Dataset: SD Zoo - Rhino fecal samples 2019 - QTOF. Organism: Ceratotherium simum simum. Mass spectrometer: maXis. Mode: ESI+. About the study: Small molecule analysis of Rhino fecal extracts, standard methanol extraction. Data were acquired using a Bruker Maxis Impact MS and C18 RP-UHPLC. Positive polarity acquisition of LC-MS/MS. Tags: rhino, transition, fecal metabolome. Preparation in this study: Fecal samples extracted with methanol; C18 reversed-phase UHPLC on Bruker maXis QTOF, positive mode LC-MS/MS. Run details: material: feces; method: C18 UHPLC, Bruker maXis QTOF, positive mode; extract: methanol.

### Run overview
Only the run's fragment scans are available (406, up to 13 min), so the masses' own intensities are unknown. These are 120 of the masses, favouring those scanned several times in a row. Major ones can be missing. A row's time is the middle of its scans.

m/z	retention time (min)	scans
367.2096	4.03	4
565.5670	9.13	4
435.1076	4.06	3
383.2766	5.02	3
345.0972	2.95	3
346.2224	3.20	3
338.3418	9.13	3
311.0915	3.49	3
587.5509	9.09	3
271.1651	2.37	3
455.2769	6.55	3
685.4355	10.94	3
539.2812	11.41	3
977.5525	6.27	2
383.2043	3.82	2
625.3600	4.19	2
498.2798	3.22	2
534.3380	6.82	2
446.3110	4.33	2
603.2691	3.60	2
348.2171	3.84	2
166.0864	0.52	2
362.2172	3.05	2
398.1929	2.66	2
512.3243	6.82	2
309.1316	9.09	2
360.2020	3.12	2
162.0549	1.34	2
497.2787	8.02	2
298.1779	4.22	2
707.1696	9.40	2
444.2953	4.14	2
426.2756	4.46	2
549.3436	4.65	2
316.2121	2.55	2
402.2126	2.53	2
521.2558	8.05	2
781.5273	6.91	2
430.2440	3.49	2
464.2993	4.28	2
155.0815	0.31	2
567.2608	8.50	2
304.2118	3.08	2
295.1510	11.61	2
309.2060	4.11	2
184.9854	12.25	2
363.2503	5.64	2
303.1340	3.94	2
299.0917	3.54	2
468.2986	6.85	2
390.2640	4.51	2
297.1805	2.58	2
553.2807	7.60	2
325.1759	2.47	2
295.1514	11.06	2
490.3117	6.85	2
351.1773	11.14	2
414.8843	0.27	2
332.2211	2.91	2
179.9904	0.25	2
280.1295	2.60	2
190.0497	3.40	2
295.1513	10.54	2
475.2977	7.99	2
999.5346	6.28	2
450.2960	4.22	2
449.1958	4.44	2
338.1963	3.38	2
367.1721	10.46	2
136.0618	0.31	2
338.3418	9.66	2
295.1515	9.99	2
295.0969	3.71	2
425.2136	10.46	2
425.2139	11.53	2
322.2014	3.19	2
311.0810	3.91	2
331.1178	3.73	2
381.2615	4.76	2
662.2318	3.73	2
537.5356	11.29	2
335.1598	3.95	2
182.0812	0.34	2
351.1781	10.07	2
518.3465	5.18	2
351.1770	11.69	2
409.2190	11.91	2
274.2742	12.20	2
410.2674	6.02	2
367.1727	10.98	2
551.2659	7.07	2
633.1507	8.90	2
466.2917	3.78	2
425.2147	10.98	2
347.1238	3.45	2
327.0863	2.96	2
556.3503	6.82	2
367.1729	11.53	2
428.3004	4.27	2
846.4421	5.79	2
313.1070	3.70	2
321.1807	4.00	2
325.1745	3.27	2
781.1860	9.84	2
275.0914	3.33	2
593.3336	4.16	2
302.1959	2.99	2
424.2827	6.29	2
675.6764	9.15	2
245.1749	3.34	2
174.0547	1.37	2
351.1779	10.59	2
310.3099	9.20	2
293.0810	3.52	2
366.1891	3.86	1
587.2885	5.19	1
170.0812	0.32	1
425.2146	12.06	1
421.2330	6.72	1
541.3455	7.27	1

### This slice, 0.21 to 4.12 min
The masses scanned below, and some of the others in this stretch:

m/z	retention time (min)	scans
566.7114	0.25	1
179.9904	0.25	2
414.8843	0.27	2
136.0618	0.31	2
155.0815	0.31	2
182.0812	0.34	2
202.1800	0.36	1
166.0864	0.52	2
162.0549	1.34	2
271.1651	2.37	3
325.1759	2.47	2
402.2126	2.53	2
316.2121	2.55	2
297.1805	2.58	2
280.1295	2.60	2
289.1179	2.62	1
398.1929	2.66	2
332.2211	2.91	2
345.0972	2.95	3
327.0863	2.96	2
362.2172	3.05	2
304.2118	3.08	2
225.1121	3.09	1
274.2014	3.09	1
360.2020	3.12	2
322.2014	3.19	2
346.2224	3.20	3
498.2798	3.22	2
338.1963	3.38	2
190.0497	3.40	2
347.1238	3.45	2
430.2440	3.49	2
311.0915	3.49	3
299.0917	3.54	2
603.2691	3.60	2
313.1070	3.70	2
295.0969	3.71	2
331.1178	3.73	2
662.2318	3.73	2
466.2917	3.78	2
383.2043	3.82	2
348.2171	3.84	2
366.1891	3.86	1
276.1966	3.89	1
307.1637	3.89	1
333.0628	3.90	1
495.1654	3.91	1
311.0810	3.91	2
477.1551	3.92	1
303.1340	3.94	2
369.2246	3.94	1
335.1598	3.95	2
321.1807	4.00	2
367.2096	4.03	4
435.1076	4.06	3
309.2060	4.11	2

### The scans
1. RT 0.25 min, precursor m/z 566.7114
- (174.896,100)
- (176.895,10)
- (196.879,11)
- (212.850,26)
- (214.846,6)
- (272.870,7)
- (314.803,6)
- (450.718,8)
Reads as inorganic or metal-containing ion.

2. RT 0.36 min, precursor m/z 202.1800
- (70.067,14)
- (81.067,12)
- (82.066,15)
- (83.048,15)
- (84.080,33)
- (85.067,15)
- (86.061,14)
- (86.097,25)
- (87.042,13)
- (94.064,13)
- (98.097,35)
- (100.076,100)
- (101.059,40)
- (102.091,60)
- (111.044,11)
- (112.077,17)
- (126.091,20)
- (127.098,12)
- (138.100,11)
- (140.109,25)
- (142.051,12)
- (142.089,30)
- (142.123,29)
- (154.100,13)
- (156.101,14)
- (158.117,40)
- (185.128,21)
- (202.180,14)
Composition C11H24NO2+; not identified further.
Peak assignments:
202.180: C11H24NO2+ precursor
158.117: C8H16NO2+
142.123: C8H16NO+
102.091: C5H12NO+
101.059: C5H9O2+
100.076: C5H10NO+
98.097: C6H12N+
94.064: C6H8N+
86.061: C4H8NO+
84.080: C5H10N+
83.048: C5H7O+
82.066: C5H8N+

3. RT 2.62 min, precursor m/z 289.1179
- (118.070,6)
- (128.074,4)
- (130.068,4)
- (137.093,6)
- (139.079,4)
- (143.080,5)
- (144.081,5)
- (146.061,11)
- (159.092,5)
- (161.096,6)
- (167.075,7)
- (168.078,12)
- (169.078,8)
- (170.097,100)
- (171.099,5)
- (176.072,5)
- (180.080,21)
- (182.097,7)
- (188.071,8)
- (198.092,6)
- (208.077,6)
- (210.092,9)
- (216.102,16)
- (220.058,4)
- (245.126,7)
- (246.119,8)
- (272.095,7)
Ion C15H17N2O4+, likely [M+H]+ of C15H16N2O4; structure open.
Structure candidates for C15H16N2O4 [M+H]+, most likely first:
O=C(O)CCC1NC(C(=O)O)Cc2c1[nH]c1ccccc21 (0.49)
O=C(O)CCC1(C(=O)O)NCCc2c1[nH]c1ccccc21 (0.09)
none of these (0.42)
Peak assignments:
216.102: C13H14NO2+
210.092: C14H12NO+
198.092: C13H12NO+
182.097: C13H12N+
180.080: C13H10N+
170.097: C12H12N+
168.078: C9H12O3+•
161.096: C11H13O+
159.092: C10H11N2+
144.081: C10H10N+

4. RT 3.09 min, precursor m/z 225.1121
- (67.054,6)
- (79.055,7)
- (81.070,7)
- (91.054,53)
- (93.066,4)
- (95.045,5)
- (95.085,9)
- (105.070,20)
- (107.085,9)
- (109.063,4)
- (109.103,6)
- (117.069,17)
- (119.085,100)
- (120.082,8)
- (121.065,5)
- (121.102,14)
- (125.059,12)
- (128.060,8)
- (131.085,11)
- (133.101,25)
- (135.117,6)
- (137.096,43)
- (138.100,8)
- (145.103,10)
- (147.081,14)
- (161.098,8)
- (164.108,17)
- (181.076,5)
Composition C12H17O4+; not identified further.
Peak assignments:
147.081: C10H11O+
137.096: C9H13O+
135.117: C10H15+
133.101: C10H13+
131.085: C10H11+
125.059: C7H9O2+
121.102: C9H13+
121.065: C8H9O+
119.085: C9H11+
107.085: C8H11+
105.070: C8H9+
95.085: C7H11+
91.054: C7H7+
81.070: C6H9+
67.054: C5H7+

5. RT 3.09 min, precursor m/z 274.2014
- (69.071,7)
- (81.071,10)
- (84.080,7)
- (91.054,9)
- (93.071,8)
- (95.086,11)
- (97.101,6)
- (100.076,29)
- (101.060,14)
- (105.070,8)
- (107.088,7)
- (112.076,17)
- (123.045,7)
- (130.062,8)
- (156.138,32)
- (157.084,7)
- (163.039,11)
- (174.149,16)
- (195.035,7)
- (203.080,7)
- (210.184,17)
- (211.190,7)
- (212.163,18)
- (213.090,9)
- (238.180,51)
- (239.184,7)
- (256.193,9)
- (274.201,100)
Ion C14H28NO4+, likely [M+H]+ of C14H27NO4; structure open. Class: Fatty Acyls.
Structure candidates for C14H27NO4 [M+H]+, most likely first:
O=C(O)CCCCCCCCNCCCCC(=O)O (in silico) (0.15)
none of these (0.85)
Peak assignments:
274.201: C14H28NO4+ precursor
238.180: C14H24NO2+
174.149: C9H20NO2+
156.138: C9H18NO+
123.045: C7H7O2+
112.076: C6H10NO+
105.070: C8H9+
101.060: C5H9O2+
100.076: C5H10NO+
97.101: C7H13+
91.054: C7H7+
84.080: C5H10N+
69.071: C5H9+

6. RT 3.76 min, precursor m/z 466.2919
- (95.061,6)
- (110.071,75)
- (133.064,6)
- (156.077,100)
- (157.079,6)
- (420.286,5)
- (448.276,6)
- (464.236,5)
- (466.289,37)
Ion C24H40N3O6+, likely [M+H]+ of C24H39N3O6; structure open. Class: Carboxylic acids and derivatives.
Peak assignments:
466.289: C24H40N3O6+ precursor
420.286: C23H38N3O4+
156.077: C6H10N3O2+
110.071: C5H8N3+
95.061: C5H7N2+

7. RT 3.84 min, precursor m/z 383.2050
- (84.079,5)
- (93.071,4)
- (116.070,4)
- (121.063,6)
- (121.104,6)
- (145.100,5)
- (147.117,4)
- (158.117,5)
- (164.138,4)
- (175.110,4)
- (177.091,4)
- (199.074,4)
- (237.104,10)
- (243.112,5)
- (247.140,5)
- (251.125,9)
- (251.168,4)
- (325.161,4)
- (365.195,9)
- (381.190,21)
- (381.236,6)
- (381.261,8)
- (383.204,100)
Best ion formula, uncertain: C24H31O2S+. A better scan would help confirm this.

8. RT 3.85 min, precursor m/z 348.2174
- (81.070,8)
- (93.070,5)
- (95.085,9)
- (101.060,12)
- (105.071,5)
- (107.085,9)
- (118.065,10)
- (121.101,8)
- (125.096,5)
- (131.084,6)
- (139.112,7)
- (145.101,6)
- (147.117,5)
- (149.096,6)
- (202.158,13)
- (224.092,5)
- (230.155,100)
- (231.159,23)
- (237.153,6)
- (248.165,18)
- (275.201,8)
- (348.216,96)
Composition C20H30NO4+; not identified further.

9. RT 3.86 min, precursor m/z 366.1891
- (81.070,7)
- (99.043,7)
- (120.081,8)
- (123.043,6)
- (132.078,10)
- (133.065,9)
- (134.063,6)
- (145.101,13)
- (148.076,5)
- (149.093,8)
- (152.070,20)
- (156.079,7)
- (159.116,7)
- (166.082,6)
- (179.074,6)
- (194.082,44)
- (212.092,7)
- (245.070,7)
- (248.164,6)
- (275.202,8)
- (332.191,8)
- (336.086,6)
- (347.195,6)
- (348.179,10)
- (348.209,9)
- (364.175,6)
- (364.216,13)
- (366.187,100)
Ion C17H29NNaO6+, likely [M+Na]+ of C17H29NO6; structure open. This ion alone may not settle the call.
Peak assignments:
366.187: C17H29NNaO6+ precursor
348.179: C17H27NNaO5+
248.164: C15H22NO2+
212.092: C10H14NO4+
194.082: C10H12NO3+
159.116: C12H15+
152.070: C8H10NO2+
148.076: C9H10NO+
145.101: C11H13+
133.065: C9H9O+
132.078: C7H11NNa+
123.043: C7H7O2+
120.081: C8H10N+
81.070: C6H9+

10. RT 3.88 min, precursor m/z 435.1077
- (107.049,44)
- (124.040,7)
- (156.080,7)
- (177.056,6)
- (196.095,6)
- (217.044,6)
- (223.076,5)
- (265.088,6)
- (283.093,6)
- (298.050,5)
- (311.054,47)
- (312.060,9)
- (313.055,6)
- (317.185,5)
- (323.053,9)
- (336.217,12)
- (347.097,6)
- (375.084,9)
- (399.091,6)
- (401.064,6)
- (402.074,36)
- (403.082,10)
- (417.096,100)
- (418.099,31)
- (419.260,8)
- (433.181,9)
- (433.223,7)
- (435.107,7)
Composition C24H19O8+; not identified further. A better scan would help confirm this.
Peak assignments:
435.107: C24H19O8+ precursor
417.096: C24H17O7+
403.082: C23H15O7+
402.074: C23H14O7+•
401.064: C23H13O7+
311.054: C17H11O6+
223.076: C15H11O2+
107.049: C7H7O+

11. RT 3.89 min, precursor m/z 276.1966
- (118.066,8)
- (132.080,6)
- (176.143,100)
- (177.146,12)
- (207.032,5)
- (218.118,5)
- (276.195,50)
Small ions: 132.080 C9H10N+. Formula candidates: C17H26NO2+, score 0.43. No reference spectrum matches.

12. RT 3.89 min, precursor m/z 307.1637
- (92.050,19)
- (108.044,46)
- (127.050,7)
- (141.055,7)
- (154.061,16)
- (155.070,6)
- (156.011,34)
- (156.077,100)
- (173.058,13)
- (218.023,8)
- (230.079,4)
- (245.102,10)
Small ions: 156.077 C6H10N3O2+, 141.055 C7H9O3+, 127.050 C5H7N2O2+, 108.044 C6H6NO+, 92.050 C6H6N+. Formula: undetermined. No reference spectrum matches.

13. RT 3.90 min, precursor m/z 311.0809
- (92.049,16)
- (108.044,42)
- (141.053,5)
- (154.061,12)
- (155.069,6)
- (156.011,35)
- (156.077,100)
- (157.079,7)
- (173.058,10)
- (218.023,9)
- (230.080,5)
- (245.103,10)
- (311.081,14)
Likely Sulfadimethoxine, COc1cc(NS(=O)(=O)c2ccc(N)cc2)nc(OC)n1 (C12H14N4O4S, [M+H]+). Class: Benzene and substituted derivatives.
Structure candidates for C12H14N4O4S [M+H]+, most likely first:
Sulfadimethoxine, COc1cc(NS(=O)(=O)c2ccc(N)cc2)nc(OC)n1 (0.79)
sulphamoprine, COc1cc(OC)nc(NS(=O)(=O)c2ccc(N)cc2)n1 (0.09)
Sulfadoxine, COc1ncnc(NS(=O)(=O)c2ccc(N)cc2)c1OC (0.05)
none of these (0.07)
Peak assignments:
311.081: C12H15N4O4S+ precursor
245.103: C12H13N4O2+
218.023: C6H8N3O4S+ (piece *S(=O)(=O)Nc1cc(OC)nc(OC)n1)
156.077: C6H10N3O2+ (piece *Nc1cc(OC)nc(OC)n1)
156.011: C6H6NO2S+ (piece *S(=O)(=O)c1ccc(N)cc1)
154.061: C6H8N3O2+ (piece *Nc1cc(OC)nc(OC)n1)
108.044: C6H6NO+
92.049: C6H6N+ (piece *c1ccc(N)cc1)

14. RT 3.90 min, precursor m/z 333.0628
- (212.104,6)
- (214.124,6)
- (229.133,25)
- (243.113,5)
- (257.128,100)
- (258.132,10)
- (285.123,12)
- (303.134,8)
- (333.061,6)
Appears at about the same time as scan 13, and together they fit one molecule, C12H14N4O4S, as [M+H]+ there and [M+Na]+ here. So this ion is probably C12H14N4NaO4S+.

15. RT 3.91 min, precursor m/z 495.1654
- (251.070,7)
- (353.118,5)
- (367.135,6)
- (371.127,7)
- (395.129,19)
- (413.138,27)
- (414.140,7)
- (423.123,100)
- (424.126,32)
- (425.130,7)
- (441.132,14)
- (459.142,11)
Best ion formula, uncertain: C27H27O9+.
Peak assignments:
459.142: C27H23O7+
441.132: C27H21O6+
423.123: C27H19O5+
413.138: C26H21O5+
371.127: C24H19O4+
353.118: C24H17O3+
251.070: C16H11O3+

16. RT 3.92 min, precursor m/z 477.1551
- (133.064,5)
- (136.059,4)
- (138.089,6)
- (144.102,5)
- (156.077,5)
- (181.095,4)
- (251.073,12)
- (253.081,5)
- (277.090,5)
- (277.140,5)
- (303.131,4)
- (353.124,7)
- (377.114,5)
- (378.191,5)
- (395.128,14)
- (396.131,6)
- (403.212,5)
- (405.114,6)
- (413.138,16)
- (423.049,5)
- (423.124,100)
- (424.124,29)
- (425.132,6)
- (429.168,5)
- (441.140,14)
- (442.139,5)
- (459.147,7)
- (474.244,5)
Best ion formula, uncertain: C27H25O8+. A better scan would help confirm this.

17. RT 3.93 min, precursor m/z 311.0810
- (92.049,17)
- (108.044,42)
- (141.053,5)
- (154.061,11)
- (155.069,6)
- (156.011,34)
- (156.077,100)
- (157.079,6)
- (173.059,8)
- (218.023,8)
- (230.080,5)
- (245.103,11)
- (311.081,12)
Likely Sulfadimethoxine, COc1cc(NS(=O)(=O)c2ccc(N)cc2)nc(OC)n1 (C12H14N4O4S, [M+H]+). Class: Benzene and substituted derivatives.
Structure candidates for C12H14N4O4S [M+H]+, most likely first:
Sulfadimethoxine, COc1cc(NS(=O)(=O)c2ccc(N)cc2)nc(OC)n1 (0.79)
sulphamoprine, COc1cc(OC)nc(NS(=O)(=O)c2ccc(N)cc2)n1 (0.09)
Sulfadoxine, COc1ncnc(NS(=O)(=O)c2ccc(N)cc2)c1OC (0.05)
none of these (0.07)
Peak assignments:
311.081: C12H15N4O4S+ precursor
245.103: C12H13N4O2+
218.023: C6H8N3O4S+ (piece *S(=O)(=O)Nc1cc(OC)nc(OC)n1)
156.077: C6H10N3O2+ (piece *Nc1cc(OC)nc(OC)n1)
156.011: C6H6NO2S+ (piece *S(=O)(=O)c1ccc(N)cc1)
154.061: C6H8N3O2+ (piece *Nc1cc(OC)nc(OC)n1)
108.044: C6H6NO+
92.049: C6H6N+ (piece *c1ccc(N)cc1)

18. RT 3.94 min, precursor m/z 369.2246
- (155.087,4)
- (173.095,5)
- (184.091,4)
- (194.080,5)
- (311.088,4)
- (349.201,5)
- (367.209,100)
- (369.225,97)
Best ion formula, uncertain: C18H34NaO6+. A better scan would help confirm this.

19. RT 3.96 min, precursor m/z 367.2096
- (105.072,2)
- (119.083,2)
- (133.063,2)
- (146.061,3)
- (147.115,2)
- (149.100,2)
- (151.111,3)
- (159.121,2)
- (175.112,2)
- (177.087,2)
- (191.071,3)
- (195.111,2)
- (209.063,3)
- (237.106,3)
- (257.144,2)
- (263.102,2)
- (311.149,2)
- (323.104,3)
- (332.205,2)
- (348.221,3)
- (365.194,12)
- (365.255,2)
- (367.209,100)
Best ion formula, uncertain: C18H32NaO6+. A better scan would help confirm this.

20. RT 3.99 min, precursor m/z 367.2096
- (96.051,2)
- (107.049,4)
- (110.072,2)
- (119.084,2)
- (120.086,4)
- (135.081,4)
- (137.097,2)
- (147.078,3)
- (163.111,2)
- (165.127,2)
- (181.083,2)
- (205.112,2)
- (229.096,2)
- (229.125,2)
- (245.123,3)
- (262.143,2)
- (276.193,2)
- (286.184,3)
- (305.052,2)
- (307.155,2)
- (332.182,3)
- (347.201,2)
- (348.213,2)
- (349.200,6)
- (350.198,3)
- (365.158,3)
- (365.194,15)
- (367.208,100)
Best ion formula, uncertain: C18H32NaO6+.

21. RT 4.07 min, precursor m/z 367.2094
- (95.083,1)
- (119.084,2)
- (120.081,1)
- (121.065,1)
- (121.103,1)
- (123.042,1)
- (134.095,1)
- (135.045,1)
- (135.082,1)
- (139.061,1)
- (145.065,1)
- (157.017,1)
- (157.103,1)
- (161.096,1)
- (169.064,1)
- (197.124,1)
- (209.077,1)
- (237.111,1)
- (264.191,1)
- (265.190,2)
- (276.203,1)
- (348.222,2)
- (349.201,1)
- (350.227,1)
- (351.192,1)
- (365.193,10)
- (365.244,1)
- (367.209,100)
Small ions: 139.061 C5H7N4O+, 121.065 C8H9O+, 120.081 C8H10N+. Formula candidates: C16H27N6O4+, score 0.40. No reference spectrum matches.

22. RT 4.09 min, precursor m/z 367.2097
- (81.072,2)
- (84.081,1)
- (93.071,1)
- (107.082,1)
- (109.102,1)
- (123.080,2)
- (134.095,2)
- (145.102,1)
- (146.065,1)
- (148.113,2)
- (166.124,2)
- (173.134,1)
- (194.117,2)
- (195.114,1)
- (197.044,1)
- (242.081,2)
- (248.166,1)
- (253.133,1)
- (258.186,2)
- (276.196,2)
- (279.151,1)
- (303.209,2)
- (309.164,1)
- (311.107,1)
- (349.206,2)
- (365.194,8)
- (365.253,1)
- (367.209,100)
Small ions: 148.113 C10H14N+, 109.102 C8H13+. Formula: undetermined. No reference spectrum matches.

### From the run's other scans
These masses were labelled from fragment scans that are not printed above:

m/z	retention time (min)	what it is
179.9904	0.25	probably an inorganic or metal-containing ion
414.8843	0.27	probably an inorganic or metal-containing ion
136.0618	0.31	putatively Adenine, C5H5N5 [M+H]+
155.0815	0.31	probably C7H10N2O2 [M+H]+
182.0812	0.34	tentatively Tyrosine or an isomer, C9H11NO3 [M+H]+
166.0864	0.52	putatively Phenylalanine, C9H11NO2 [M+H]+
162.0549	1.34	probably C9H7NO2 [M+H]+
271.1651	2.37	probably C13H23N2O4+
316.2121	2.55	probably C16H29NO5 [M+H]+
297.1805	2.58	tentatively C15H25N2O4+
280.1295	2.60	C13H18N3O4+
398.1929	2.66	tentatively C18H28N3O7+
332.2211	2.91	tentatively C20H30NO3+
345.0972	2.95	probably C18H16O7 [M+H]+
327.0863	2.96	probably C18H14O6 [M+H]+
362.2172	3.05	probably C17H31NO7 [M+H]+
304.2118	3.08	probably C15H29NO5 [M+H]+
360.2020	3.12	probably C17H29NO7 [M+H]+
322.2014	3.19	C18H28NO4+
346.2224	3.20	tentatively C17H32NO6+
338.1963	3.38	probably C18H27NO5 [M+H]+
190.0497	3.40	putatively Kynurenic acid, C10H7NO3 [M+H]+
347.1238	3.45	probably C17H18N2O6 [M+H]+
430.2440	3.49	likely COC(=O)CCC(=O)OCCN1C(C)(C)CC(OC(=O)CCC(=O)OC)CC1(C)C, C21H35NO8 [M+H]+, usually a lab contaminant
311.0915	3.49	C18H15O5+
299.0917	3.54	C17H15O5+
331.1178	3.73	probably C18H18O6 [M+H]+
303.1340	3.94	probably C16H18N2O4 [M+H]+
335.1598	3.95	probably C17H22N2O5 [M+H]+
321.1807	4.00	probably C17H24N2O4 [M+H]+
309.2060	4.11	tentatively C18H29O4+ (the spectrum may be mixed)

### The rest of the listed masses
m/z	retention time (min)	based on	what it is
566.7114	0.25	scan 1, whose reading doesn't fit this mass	unlabelled
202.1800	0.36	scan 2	C11H24NO2+
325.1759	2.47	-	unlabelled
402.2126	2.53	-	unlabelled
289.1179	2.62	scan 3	probably C15H16N2O4 [M+H]+
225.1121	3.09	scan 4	C12H17O4+
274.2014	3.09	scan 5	probably C14H27NO4 [M+H]+
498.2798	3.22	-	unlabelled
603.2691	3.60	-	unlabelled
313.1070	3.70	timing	probably [M+H-H2O]+ of the molecule that gives 331.1178 (C18H18O6)
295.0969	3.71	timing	probably [M+H-2H2O]+ of the molecule that gives 331.1178 (C18H18O6)
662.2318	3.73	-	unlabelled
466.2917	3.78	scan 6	probably C24H39N3O6 [M+H]+
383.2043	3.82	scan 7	tentatively C24H31O2S+
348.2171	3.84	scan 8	probably C20H30NO4+
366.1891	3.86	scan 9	probably C17H29NO6 [M+Na]+
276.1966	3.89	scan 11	unlabelled
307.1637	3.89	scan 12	unlabelled
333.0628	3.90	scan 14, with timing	probably [M+Na]+ of the molecule that gives 311.0810 (likely Sulfadimethoxine), often an added standard
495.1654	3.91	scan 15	tentatively C27H27O9+
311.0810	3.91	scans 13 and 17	likely Sulfadimethoxine, C12H14N4O4S [M+H]+, often an added standard
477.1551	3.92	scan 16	tentatively C27H25O8+
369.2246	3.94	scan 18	tentatively C18H34NaO6+
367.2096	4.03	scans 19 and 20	tentatively C18H32NaO6+
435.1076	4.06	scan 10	probably C24H19O8+

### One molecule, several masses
- At 3.73 min, 3 masses probably come from one molecule, C18H18O6: 331.1178 [M+H]+, 313.1070 [M+H-H2O]+ and 295.0969 [M+H-2H2O]+.
- At 3.91 min, 2 masses probably come from one molecule, likely Sulfadimethoxine (C12H14N4O4S), often an added standard: 311.0810 [M+H]+ and 333.0628 [M+Na]+.